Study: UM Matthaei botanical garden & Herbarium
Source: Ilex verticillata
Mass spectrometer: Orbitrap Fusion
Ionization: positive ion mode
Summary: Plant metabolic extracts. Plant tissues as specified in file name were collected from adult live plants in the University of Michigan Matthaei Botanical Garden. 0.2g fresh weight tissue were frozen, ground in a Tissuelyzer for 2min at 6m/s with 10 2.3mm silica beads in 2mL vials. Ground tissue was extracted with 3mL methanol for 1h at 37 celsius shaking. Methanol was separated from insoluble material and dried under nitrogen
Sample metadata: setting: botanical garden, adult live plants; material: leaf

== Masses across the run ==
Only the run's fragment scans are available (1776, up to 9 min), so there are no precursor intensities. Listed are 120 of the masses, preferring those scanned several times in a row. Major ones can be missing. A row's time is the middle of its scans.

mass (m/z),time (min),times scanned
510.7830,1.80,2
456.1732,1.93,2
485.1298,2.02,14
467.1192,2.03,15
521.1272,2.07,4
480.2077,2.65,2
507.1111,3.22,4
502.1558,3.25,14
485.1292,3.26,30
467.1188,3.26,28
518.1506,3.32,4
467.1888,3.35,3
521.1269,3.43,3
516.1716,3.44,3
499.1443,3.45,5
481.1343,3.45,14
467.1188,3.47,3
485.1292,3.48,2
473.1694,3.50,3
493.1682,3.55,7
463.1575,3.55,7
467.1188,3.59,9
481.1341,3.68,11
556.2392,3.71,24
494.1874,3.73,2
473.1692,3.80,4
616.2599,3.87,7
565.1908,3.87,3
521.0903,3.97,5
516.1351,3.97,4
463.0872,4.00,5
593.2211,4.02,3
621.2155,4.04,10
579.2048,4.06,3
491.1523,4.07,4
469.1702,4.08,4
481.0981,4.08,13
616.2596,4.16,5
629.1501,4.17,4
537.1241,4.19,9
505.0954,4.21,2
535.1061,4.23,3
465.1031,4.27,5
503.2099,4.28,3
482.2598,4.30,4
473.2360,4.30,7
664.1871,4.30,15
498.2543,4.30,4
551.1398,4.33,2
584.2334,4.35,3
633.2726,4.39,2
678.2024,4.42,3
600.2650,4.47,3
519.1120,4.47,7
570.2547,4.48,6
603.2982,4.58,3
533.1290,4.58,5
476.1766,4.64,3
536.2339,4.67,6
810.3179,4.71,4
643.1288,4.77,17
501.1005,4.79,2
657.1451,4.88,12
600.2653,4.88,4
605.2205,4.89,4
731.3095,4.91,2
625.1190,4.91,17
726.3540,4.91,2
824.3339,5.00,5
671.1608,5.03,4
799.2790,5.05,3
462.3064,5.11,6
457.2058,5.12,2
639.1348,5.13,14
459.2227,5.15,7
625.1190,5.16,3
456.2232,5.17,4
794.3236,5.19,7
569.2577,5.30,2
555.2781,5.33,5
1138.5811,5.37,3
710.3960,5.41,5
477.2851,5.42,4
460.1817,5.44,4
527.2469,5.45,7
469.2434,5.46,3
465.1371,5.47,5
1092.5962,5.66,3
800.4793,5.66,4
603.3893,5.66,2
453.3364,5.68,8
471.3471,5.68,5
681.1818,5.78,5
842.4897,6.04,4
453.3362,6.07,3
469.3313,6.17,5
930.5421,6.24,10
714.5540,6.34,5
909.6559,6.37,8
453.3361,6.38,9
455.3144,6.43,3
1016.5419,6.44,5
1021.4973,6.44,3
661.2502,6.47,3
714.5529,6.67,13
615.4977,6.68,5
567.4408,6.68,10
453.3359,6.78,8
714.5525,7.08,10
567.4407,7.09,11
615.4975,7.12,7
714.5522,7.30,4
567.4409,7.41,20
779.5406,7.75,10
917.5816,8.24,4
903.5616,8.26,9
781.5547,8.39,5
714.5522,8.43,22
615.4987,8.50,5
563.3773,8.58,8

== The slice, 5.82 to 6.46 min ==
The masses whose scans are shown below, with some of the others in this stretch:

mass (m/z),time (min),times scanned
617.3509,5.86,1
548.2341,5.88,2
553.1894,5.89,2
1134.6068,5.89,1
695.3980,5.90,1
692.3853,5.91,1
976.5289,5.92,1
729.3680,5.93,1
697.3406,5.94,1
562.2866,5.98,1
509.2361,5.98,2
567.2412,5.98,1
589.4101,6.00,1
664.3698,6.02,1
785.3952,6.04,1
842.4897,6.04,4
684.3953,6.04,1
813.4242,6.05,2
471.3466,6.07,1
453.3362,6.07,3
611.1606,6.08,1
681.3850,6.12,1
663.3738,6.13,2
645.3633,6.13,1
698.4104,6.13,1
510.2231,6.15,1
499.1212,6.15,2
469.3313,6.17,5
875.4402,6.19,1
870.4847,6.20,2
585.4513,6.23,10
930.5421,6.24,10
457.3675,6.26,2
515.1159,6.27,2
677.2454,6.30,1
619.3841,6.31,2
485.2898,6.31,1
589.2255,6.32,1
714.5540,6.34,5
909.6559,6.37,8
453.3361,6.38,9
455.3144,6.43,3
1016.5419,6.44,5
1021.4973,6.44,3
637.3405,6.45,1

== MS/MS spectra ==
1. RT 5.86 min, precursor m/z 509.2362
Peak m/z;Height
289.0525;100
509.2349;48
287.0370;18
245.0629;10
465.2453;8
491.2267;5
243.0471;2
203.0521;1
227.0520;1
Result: Ion C24H38NaO10+, likely [M+Na]+ of C24H38O10; structure open. Confidence 0.99.
Annotated peaks: 245.0629 C8H14NaO7+ | 287.0370 C9H12NaO9+ | 289.0525 C9H14NaO9+ | 465.2453 C23H38NaO8+ | 491.2267 C24H36NaO9+ | 509.2349 C24H38NaO10+ precursor

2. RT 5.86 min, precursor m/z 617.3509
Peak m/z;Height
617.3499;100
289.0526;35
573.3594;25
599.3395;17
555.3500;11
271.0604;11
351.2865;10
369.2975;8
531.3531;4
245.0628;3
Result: Ion C29H54NaO12+, likely [M+Na]+ of C29H54O12; structure open. Confidence 0.87.
Annotated peaks: 245.0628 C8H14NaO7+ | 271.0604 C15H11O5+ | 289.0526 C9H14NaO9+ | 351.2865 C20H40NaO3+ | 369.2975 C20H42NaO4+ | 555.3500 C28H52NaO9+ | 573.3594 C28H54NaO10+ | 599.3395 C29H52NaO11+ | 617.3499 C29H54NaO12+ precursor

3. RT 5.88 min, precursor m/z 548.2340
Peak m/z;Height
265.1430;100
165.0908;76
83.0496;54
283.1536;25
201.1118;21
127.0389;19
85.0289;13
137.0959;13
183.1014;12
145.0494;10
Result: Ion C24H38NO13+, likely [M+NH4]+ of C24H34O13; structure open. Confidence 1.00.
Annotated peaks: 83.0496 C5H7O+ | 85.0289 C4H5O2+ | 127.0389 C6H7O3+ | 137.0959 C9H13O+ | 145.0494 C6H9O4+ | 165.0908 C10H13O2+ | 183.1014 C10H15O3+ | 201.1118 C10H17O4+ | 265.1430 C15H21O4+ | 283.1536 C15H23O5+

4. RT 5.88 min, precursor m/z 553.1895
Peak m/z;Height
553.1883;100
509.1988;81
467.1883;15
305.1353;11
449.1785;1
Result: Appears at about the same time as scan 3, and together they fit one molecule, C24H34O13, as [M+NH4]+ there and [M+Na]+ here. So this ion is probably C24H34NaO13+.
Annotated peaks: 305.1353 C15H22NaO5+ | 467.1883 C21H32NaO10+ | 509.1988 C23H34NaO11+ | 553.1883 C24H34NaO13+ precursor

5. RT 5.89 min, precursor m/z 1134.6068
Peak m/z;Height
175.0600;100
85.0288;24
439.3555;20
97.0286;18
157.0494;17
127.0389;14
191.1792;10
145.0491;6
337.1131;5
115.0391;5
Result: Ion C55H92NO23+, likely [M+NH4]+ of C55H88O23; structure open. Confidence 0.81.
Annotated peaks: 85.0288 C4H5O2+ | 97.0286 C5H5O2+ | 115.0391 C5H7O3+ | 127.0389 C6H7O3+ | 145.0491 C6H9O4+ | 157.0494 C7H9O4+ | 175.0600 C7H11O5+ | 191.1792 C14H23+ | 337.1131 C13H21O10+ | 439.3555 C30H47O2+
Chance of each structure for C55H88O23 [M+NH4]+: COC1C(O)C(CO)OC(OC2C(O)COC(OC3C(CO)OC(OC4C(OC5CCC6(C)C7CCC89C(=O)OC(C)(CC(CC(C)C)OC(C)=O)C8CCC9(C)C7=CCC6C5(C)C)OCC(O)C4O)C(O)C3O)C2O)C1O 0.28 | CCOC(=O)C1OC(OC2CCC3(C)C(CCC4(C)C3CC=C3C5CC(C)(C)CCC5(C(=O)OC5OC(CO)C(O)C(O)C5O)CCC34C)C2(C)C)C(O)C(OC2OC(CO)C(O)C(O)C2O)C1OC1OCC(O)C(O)C1O 0.07 | something else 0.65

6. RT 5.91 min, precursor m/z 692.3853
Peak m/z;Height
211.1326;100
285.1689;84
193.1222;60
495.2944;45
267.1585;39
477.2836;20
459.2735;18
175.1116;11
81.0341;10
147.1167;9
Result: Probably MGDG 24:4;O4, C33H54O14, as [M+NH4]+. Confidence 0.80.
Annotated peaks: 81.0341 C5H5O+ | 147.1167 C11H15+ | 175.1116 C12H15O+ | 193.1222 C12H17O2+ | 211.1326 C12H19O3+ | 267.1585 C15H23O4+ | 285.1689 C15H25O5+ | 495.2944 C27H43O8+

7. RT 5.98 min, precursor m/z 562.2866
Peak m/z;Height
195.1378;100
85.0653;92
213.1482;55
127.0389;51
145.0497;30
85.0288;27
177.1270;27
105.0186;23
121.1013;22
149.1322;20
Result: Best ion formula, uncertain: C26H44NO12+. Confidence 0.58.
Annotated peaks: 85.0288 C4H5O2+ | 85.0653 C5H9O+ | 105.0186 C3H5O4+ | 121.1013 C9H13+ | 127.0389 C6H7O3+ | 145.0497 C6H9O4+ | 149.1322 C11H17+ | 177.1270 C12H17O+ | 195.1378 C12H19O2+ | 213.1482 C12H21O3+

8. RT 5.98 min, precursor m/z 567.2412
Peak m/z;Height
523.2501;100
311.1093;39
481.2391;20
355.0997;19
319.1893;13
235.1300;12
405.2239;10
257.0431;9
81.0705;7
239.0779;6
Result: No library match. Tentative formulas, best first: C26H40NaO12+ 0.36; C23H39N2O14+ 0.14. Mass differences fit CO2 to 523.2501. Low-mass fragments fit 81.0705 C6H9+.

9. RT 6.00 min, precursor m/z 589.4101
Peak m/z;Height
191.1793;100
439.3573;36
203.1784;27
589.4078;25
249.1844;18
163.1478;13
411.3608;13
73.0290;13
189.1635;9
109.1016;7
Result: Ion C35H57O7+, likely [M+H]+ of C35H56O7; structure open. Confidence 0.80.
Annotated peaks: 73.0290 C3H5O2+ | 109.1016 C8H13+ | 163.1478 C12H19+ | 189.1635 C14H21+ | 191.1793 C14H23+ | 249.1844 C16H25O2+ | 411.3608 C29H47O+ | 439.3573 C30H47O2+ | 589.4078 C35H57O7+ precursor
Chance of each structure for C35H56O7 [M+H]+: CC1(C)CCC2(C(=O)O)CCC3(C)C(=CCC4C5(C)CCC(OC6OCC(O)C(O)C6O)C(C)(C)C5CCC43C)C2C1 0.13 | Sanguisorbin B, CC1CCC2(C(=O)O)CCC3(C)C(=CCC4C5(C)CCC(OC6OCC(O)C(O)C6O)C(C)(C)C5CCC43C)C2C1C 0.06 | something else 0.81

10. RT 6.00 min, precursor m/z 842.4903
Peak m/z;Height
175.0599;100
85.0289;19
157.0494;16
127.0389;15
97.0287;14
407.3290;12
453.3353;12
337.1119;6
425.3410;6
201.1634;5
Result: Ion C43H72NO15+, likely [M+NH4]+ of C43H68O15; structure open. Confidence 0.95.
Annotated peaks: 85.0289 C4H5O2+ | 97.0287 C5H5O2+ | 127.0389 C6H7O3+ | 157.0494 C7H9O4+ | 175.0599 C7H11O5+ | 201.1634 C15H21+ | 337.1119 C13H21O10+ | 425.3410 C29H45O2+ | 453.3353 C30H45O3+

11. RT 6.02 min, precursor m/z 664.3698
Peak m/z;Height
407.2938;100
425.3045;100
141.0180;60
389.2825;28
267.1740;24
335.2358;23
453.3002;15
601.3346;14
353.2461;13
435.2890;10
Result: Best ion formula, uncertain: C35H54NO11+. Confidence 0.81.
Annotated peaks: 141.0180 C6H5O4+ | 267.1740 C19H23O+ | 335.2358 C24H31O+ | 353.2461 C24H33O2+ | 389.2825 C28H37O+ | 407.2938 C28H39O2+ | 425.3045 C28H41O3+ | 435.2890 C29H39O3+ | 453.3002 C29H41O4+ | 601.3346 C34H49O9+

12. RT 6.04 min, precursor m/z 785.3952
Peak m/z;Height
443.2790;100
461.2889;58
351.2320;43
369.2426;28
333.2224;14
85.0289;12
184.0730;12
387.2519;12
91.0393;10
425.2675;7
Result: Best ion formula, uncertain: C39H61O16+. Confidence 0.82.
Annotated peaks: 85.0289 C4H5O2+ | 91.0393 C3H7O3+ | 333.2224 C24H29O+ | 351.2320 C24H31O2+ | 369.2426 C24H33O3+ | 387.2519 C24H35O4+ | 425.2675 C27H37O4+ | 443.2790 C27H39O5+ | 461.2889 C27H41O6+

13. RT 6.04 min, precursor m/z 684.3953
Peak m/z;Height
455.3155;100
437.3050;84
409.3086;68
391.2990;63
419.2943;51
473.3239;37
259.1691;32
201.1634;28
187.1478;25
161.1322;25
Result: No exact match. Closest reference: Glucopyranose, 1-O-[(2alpha,3beta,5xi,9xi,18xi)-2,3,19,24-tetrahydroxy-24,28-dioxoolean-12-en-28-yl]-, CC1(C)CCC2(C(=O)OC3OC(CO)C(O)C(O)C3O)CCC3(C)C(=CCC4C5(C)CC(O)C(O)C(C)(C(=O)O)C5CCC43C)C2C1O ([M+NH4]+ 698.4110), shifted by -14.0157 (-CH2). That gives C35H54O12 ([M+NH4]+). The scaffold is a hypothesis.
Annotated peaks: 161.1322 C12H17+ | 187.1478 C14H19+ | 201.1634 C15H21+ | 259.1691 C17H23O2+ | 409.3086 C28H41O2+ | 455.3155 C29H43O4+

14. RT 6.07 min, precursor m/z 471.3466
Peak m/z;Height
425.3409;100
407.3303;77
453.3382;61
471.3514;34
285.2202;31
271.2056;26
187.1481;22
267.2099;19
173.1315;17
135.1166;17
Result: Ion formula C30H47O4+; adduct and structure open. Confidence 1.00.
Annotated peaks: 135.1166 C10H15+ | 187.1481 C14H19+ | 267.2099 C20H27+ | 271.2056 C19H27O+ | 285.2202 C20H29O+ | 407.3303 C29H43O+ | 425.3409 C29H45O2+ | 453.3382 C30H45O3+ | 471.3514 C30H47O4+ precursor

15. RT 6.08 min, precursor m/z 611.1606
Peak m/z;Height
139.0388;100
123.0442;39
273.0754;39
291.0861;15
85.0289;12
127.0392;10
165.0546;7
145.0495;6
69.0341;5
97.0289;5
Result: Ion formula C27H31O16+; adduct and structure open. Confidence 0.95.
Annotated peaks: 69.0341 C4H5O+ | 85.0289 C4H5O2+ | 97.0289 C5H5O2+ | 123.0442 C7H7O2+ | 127.0392 C6H7O3+ | 139.0388 C7H7O3+ | 145.0495 C6H9O4+ | 165.0546 C9H9O3+ | 273.0754 C15H13O5+ | 291.0861 C15H15O6+

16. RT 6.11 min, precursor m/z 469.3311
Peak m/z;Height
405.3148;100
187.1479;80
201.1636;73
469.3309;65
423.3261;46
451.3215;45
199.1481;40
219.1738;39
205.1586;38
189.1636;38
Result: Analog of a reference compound (C=C(C)C1CCC2(C(=O)O)CCC3(C)C(CCC4C5(C)CCC(=O)C(C)(C)C5C(O)CC43C)C12); mass difference -2.0157, -H2. So [M+H]+ of C30H44O4. The scaffold is a hypothesis.
Annotated peaks: 187.1479 C14H19+ | 189.1636 C14H21+ | 199.1481 C15H19+ | 201.1636 C15H21+ | 205.1586 C14H21O+ | 219.1738 C15H23O+ | 405.3148 C29H41O+ | 451.3215 C30H43O3+ | 469.3309 C30H45O4+ precursor

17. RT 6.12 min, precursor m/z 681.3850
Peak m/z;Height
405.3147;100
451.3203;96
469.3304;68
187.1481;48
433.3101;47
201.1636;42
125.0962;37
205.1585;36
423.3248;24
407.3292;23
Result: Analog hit: 3-(Hexopyranosyloxy)-2,6,23-trihydroxyolean-12-en-28-oic acid | CC1(C)CCC2(C(=O)O)CCC3(C)C(=CCC4C5(C)CC(O)C(OC6OC(CO)C(O)C(O)C6O)C(C)(CO)C5C(O)CC43C)C2C1 | [M+H]+ | delta +13.9793 | +O -H2. That gives C36H56O12 ([M+H]+). The link is tentative.
Annotated peaks: 187.1481 C14H19+ | 201.1636 C15H21+ | 205.1585 C14H21O+ | 405.3147 C29H41O+ | 423.3248 C29H43O2+ | 451.3203 C30H43O3+ | 469.3304 C30H45O4+

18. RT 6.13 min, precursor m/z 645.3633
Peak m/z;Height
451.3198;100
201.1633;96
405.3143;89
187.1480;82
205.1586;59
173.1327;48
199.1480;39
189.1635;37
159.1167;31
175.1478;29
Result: Appears at about the same time as scan 17, and together they fit one molecule, C36H56O12, as [M+H]+ there and [M+H-2H2O]+ here. So this ion is probably C36H53O10+.
Annotated peaks: 159.1167 C12H15+ | 173.1327 C13H17+ | 175.1478 C13H19+ | 187.1480 C14H19+ | 189.1635 C14H21+ | 199.1480 C15H19+ | 201.1633 C15H21+ | 205.1586 C14H21O+ | 405.3143 C29H41O+ | 451.3198 C30H43O3+

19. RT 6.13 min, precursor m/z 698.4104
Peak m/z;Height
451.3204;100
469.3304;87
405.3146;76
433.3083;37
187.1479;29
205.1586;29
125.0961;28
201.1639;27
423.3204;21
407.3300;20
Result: Elutes with scan 17, and together they fit one molecule, C36H56O12, as [M+H]+ there and [M+NH4]+ here. That would make the ion C36H60NO12+.
Annotated peaks: 125.0961 C8H13O+ | 187.1479 C14H19+ | 201.1639 C15H21+ | 205.1586 C14H21O+ | 407.3300 C29H43O+ | 469.3304 C30H45O4+

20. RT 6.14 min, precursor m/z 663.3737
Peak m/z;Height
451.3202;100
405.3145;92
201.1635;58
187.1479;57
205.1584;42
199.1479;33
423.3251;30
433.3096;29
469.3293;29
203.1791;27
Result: Elutes with scan 17, and the two masses fit one molecule, C36H56O12, as [M+H]+ there and [M+H-H2O]+ here. So this ion is probably C36H55O11+.
Annotated peaks: 187.1479 C14H19+ | 199.1479 C15H19+ | 201.1635 C15H21+ | 203.1791 C15H23+ | 205.1584 C14H21O+ | 405.3145 C29H41O+ | 423.3251 C29H43O2+ | 433.3096 C30H41O2+ | 451.3202 C30H43O3+ | 469.3293 C30H45O4+

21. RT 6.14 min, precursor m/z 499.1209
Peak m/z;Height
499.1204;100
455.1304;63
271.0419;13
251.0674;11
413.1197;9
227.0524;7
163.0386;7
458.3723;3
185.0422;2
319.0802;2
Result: Ion C23H24NaO11+, likely [M+Na]+ of C23H24O11; structure open. Confidence 0.99.
Annotated peaks: 163.0386 C9H7O3+ | 227.0524 C8H12NaO6+ | 251.0674 C14H12NaO3+ | 271.0419 C9H12NaO8+ | 413.1197 C20H22NaO8+ | 455.1304 C22H24NaO9+ | 499.1204 C23H24NaO11+ precursor
Chance of each structure for C23H24O11 [M+Na]+: O=C(O)CC(=O)OCC1OC(Oc2ccccc2COC(=O)c2ccccc2)C(O)C(O)C1O (in silico) 0.20 | something else 0.80

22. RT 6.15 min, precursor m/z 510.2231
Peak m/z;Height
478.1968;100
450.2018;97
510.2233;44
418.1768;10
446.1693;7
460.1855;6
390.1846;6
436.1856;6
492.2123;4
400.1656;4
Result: Ion C27H32N3O7+, likely [M+H]+ of C27H31N3O7; structure open. Confidence 0.72.
Annotated peaks: 418.1768 C24H24N3O4+ | 436.1856 C24H26N3O5+ | 446.1693 C25H24N3O5+ | 450.2018 C25H28N3O5+ | 460.1855 C26H26N3O5+ | 478.1968 C26H28N3O6+ | 510.2233 C27H32N3O7+ precursor

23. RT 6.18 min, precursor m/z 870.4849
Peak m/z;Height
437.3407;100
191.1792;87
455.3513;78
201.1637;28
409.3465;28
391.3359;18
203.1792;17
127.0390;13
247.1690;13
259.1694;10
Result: Ion C44H72NO16+, likely [M+NH4]+ of C44H68O16; structure open. Confidence 0.97.
Annotated peaks: 127.0390 C6H7O3+ | 191.1792 C14H23+ | 201.1637 C15H21+ | 203.1792 C15H23+ | 247.1690 C16H23O2+ | 259.1694 C17H23O2+ | 391.3359 C29H43+ | 409.3465 C29H45O+ | 437.3407 C30H45O2+ | 455.3513 C30H47O3+

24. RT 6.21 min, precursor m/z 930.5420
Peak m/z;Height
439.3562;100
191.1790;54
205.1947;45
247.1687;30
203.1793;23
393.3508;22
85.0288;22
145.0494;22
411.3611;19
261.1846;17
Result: Tentatively CC1(C)CCC2(C(=O)O)CCC3(C)C(=CCC4C5(C)CCC(OC6OC(COC7OCC(O)C(O)C7O)C(O)C(O)C6OC6OC(CO)C(O)C(O)C6O)C(C)(C)C5CCC43C)C2C1 or a related isomer (C47H76O17, [M+NH4]+). Confidence 0.53.
Annotated peaks: 85.0288 C4H5O2+ | 145.0494 C6H9O4+ | 191.1790 C14H23+ | 203.1793 C15H23+ | 205.1947 C15H25+ | 247.1687 C16H23O2+ | 261.1846 C17H25O2+ | 393.3508 C29H45+ | 411.3611 C29H47O+ | 439.3562 C30H47O2+

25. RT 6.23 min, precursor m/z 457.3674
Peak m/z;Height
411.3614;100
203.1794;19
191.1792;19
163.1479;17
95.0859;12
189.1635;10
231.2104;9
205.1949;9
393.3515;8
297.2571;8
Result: Ion C30H49O3+, likely [M+H]+ of C30H48O3; structure open. Confidence 0.94.
Annotated peaks: 95.0859 C7H11+ | 163.1479 C12H19+ | 189.1635 C14H21+ | 191.1792 C14H23+ | 203.1794 C15H23+ | 205.1949 C15H25+ | 231.2104 C17H27+ | 297.2571 C22H33+ | 393.3515 C29H45+ | 411.3614 C29H47O+

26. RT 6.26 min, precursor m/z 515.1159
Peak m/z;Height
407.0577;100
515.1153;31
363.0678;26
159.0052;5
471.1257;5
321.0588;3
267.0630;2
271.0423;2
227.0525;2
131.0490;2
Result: Ion C23H24NaO12+, likely [M+Na]+ of C23H24O12; structure open. Confidence 0.94.
Annotated peaks: 159.0052 C7H4NaO3+ | 363.0678 C15H16NaO9+ | 407.0577 C16H16NaO11+ | 471.1257 C22H24NaO10+ | 515.1153 C23H24NaO12+ precursor

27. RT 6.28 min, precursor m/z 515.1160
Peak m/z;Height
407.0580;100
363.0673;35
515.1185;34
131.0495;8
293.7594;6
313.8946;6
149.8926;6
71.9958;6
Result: Best ion formula, uncertain: C23H24NaO12+. Confidence 0.52.
Annotated peaks: 131.0495 C9H7O+ | 363.0673 C15H16NaO9+ | 407.0580 C16H16NaO11+ | 515.1185 C23H24NaO12+ precursor

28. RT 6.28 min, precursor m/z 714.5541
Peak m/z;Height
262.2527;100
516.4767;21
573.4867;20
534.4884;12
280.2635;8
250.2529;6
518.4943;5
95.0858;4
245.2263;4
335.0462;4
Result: A weak lead: HexCer 34:2;O3, C40H75NO9, [M+H]+. Confidence 0.62.
Annotated peaks: 95.0858 C7H11+ | 245.2263 C18H29+ | 250.2529 C17H32N+ | 262.2527 C18H32N+ | 280.2635 C18H34NO+ | 516.4767 C34H62NO2+ | 518.4943 C34H64NO2+ | 534.4884 C34H64NO3+ | 573.4867 C37H65O4+

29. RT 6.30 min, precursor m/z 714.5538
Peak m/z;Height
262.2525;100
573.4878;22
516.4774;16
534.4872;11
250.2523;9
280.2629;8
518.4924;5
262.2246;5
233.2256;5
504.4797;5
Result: A weak lead: HexCer 34:2;O3, C40H75NO9, [M+H]+. Confidence 0.63.
Annotated peaks: 233.2256 C17H29+ | 250.2523 C17H32N+ | 262.2525 C18H32N+ | 280.2629 C18H34NO+ | 504.4797 C33H62NO2+ | 516.4774 C34H62NO2+ | 518.4924 C34H64NO2+ | 534.4872 C34H64NO3+ | 573.4878 C37H65O4+

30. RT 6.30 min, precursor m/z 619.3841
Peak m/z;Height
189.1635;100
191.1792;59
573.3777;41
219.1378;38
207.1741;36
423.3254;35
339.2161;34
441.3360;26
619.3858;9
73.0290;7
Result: Ion formula C35H55O9+; adduct and structure open. Confidence 1.00. Likely class: Prenol lipids.
Annotated peaks: 73.0290 C3H5O2+ | 189.1635 C14H21+ | 191.1792 C14H23+ | 207.1741 C14H23O+ | 219.1378 C14H19O2+ | 339.2161 C19H31O5+ | 423.3254 C29H43O2+ | 441.3360 C29H45O3+ | 573.3777 C34H53O7+ | 619.3858 C35H55O9+ precursor

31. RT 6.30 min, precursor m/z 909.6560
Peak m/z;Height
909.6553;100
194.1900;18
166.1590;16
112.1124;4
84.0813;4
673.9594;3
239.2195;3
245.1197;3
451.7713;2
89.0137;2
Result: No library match. Formula: undetermined. Low-mass fragments fit 166.1590 C11H20N+, 112.1124 C7H14N+, 84.0813 C5H10N+. Possible markers: 84.0813 (lysine or pipecolate immonium).

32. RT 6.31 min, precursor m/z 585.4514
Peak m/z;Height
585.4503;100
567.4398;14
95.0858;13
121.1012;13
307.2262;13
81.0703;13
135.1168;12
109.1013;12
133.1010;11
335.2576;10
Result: Best ion formula, uncertain: C37H61O5+.
Annotated peaks: 81.0703 C6H9+ | 95.0858 C7H11+ | 109.1013 C8H13+ | 121.1012 C9H13+ | 133.1010 C10H13+ | 135.1168 C10H15+ | 307.2262 C19H31O3+ | 335.2576 C21H35O3+ | 567.4398 C37H59O4+ | 585.4503 C37H61O5+ precursor

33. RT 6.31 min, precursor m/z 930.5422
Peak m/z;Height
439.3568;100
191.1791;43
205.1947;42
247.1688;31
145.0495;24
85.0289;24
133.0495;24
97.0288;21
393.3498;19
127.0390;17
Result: Tentatively CC1(C)CCC2(C(=O)O)CCC3(C)C(=CCC4C5(C)CCC(OC6OC(COC7OCC(O)C(O)C7O)C(O)C(O)C6OC6OC(CO)C(O)C(O)C6O)C(C)(C)C5CCC43C)C2C1 or a related isomer (C47H76O17, [M+NH4]+). Confidence 0.52. Likely class: Prenol lipids.
Annotated peaks: 85.0289 C4H5O2+ | 97.0288 C5H5O2+ | 127.0390 C6H7O3+ | 133.0495 C5H9O4+ | 145.0495 C6H9O4+ | 191.1791 C14H23+ | 205.1947 C15H25+ | 247.1688 C16H23O2+ | 439.3568 C30H47O2+

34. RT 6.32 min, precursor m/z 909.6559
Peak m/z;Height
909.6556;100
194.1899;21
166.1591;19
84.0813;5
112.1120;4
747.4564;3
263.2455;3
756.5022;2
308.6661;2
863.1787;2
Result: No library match. Formula: undetermined. Low-mass fragments fit 166.1591 C11H20N+, 112.1120 C7H14N+, 84.0813 C5H10N+. Possible markers: 84.0813 (lysine or pipecolate immonium).

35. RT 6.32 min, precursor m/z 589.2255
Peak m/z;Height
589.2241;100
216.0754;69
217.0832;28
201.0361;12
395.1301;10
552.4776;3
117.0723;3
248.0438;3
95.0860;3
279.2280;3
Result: Ion formula C28H38NaO12+; adduct and structure open. Confidence 0.95.
Annotated peaks: 95.0860 C7H11+ | 201.0361 C6H10NaO6+ | 216.0754 C11H13NaO3+• | 217.0832 C11H14NaO3+ | 395.1301 C17H24NaO9+ | 589.2241 C28H38NaO12+ precursor
Chance of each structure for C28H38O12 [M+Na]+: C=CCc1cc(OC)c(OC(c2cc(OC)c(OC)c(OC)c2)C(O)COC2OCC(O)C(O)C2O)c(OC)c1 (in silico) 0.09 | C=CCc1cc(OC)c(OC(C)C(OC2OC(CO)C(O)C(O)C2O)c2cc(OC)c(O)c(OC)c2)c(OC)c1 0.08 | CC=Cc1cc(OC)c(OC(C)C(OC2OC(CO)C(O)C(O)C2O)c2cc(OC)c(O)c(OC)c2)c(OC)c1 0.07 | C=CCc1cc(OC)c(OC(C)C(O)c2cc(OC)c(OC)c(OC3OC(CO)C(O)C(O)C3O)c2)c(OC)c1 (in silico) 0.04 | something else 0.72

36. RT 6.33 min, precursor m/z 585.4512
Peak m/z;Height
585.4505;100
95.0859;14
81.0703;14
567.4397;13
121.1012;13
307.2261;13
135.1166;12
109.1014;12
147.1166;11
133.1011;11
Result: Best ion formula, uncertain: C37H61O5+.
Annotated peaks: 81.0703 C6H9+ | 95.0859 C7H11+ | 109.1014 C8H13+ | 121.1012 C9H13+ | 133.1011 C10H13+ | 135.1166 C10H15+ | 147.1166 C11H15+ | 307.2261 C19H31O3+ | 567.4397 C37H59O4+ | 585.4505 C37H61O5+ precursor

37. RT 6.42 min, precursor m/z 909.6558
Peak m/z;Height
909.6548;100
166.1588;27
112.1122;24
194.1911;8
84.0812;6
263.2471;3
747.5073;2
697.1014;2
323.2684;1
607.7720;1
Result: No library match. Formula: undetermined. Low-mass fragments fit 166.1588 C11H20N+, 112.1122 C7H14N+, 84.0812 C5H10N+. Possible markers: 84.0812 (lysine or pipecolate immonium).

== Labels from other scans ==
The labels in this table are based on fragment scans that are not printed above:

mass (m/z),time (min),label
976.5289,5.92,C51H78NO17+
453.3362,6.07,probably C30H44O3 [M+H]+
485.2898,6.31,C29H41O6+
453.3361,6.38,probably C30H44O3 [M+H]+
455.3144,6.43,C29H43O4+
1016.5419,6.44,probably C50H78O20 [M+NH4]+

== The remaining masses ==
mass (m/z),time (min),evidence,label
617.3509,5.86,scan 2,probably C29H54O12 [M+Na]+
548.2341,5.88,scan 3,probably C24H34O13 [M+NH4]+
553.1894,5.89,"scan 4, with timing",probably [M+Na]+ of the molecule that gives 548.2341 (C24H34O13)
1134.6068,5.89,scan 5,probably C55H88O23 [M+NH4]+
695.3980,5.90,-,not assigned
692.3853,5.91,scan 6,"likely MGDG 24:4;O4, C33H54O14 [M+NH4]+"
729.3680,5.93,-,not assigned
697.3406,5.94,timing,probably [M+Na]+ of the molecule that gives 692.3853 (likely MGDG 24:4;O4)
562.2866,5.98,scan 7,tentatively C26H44NO12+
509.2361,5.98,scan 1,probably C24H38O10 [M+Na]+
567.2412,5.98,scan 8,not assigned
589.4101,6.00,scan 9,probably C35H56O7 [M+H]+
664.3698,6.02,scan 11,tentatively C35H54NO11+
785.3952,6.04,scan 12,tentatively C39H61O16+
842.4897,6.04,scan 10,probably C43H68O15 [M+NH4]+
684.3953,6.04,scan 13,probably C35H54O12 [M+NH4]+
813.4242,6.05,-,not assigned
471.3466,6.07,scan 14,C30H47O4+
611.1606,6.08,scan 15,C27H31O16+
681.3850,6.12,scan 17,probably C36H56O12 [M+H]+
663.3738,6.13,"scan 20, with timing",probably [M+H-H2O]+ of the molecule that gives 681.3850 (C36H56O12)
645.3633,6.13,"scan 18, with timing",probably [M+H-2H2O]+ of the molecule that gives 681.3850 (C36H56O12)
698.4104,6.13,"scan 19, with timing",probably [M+NH4]+ of the molecule that gives 681.3850 (C36H56O12)
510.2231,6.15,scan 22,probably C27H31N3O7 [M+H]+
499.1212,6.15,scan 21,probably C23H24O11 [M+Na]+
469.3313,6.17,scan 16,probably C30H44O4 [M+H]+
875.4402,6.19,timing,probably [M+Na]+ of the molecule that gives 870.4847 (C44H68O16)
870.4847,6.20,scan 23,probably C44H68O16 [M+NH4]+
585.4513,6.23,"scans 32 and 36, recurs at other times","tentatively C37H61O5+ (perhaps background, or a peak's tail)"
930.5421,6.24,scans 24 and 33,"tentatively CC1(C)CCC2(C(=O)O)CCC3(C)C(=CCC4C5(C)CCC(OC6OC(COC7OCC(O)C(O)C7O)C(O)C(O)C6OC6OC(CO)C(O)C(O)C6O)C(C)(C)C5CCC43C)C2C1 or an isomer, C47H76O17 [M+NH4]+"
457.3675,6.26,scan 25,probably C30H48O3 [M+H]+
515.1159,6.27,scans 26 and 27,probably C23H24O12 [M+Na]+
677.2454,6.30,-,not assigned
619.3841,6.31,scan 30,C35H55O9+
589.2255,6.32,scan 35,C28H38NaO12+
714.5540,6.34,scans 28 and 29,"tentatively HexCer 34:2;O3, C40H75NO9 [M+H]+"
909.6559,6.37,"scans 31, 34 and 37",not assigned
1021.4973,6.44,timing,probably [M+Na]+ of the molecule that gives 1016.5419 (C50H78O20)
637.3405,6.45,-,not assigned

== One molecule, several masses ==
- At 5.88 min, 2 masses probably come from one molecule, C24H34O13: 548.2341 [M+NH4]+ and 553.1894 [M+Na]+.
- At 5.91 min, 2 masses probably come from one molecule, likely MGDG 24:4;O4 (C33H54O14): 692.3853 [M+NH4]+ and 697.3406 [M+Na]+.
- At 6.12 min, 4 masses probably come from one molecule, C36H56O12: 681.3850 [M+H]+, 698.4104 [M+NH4]+, 663.3738 [M+H-H2O]+ and 645.3633 [M+H-2H2O]+.
- At 6.20 min, 2 masses probably come from one molecule, C44H68O16: 870.4847 [M+NH4]+ and 875.4402 [M+Na]+.
- At 6.44 min, 2 masses probably come from one molecule, C50H78O20: 1016.5419 [M+NH4]+ and 1021.4973 [M+Na]+.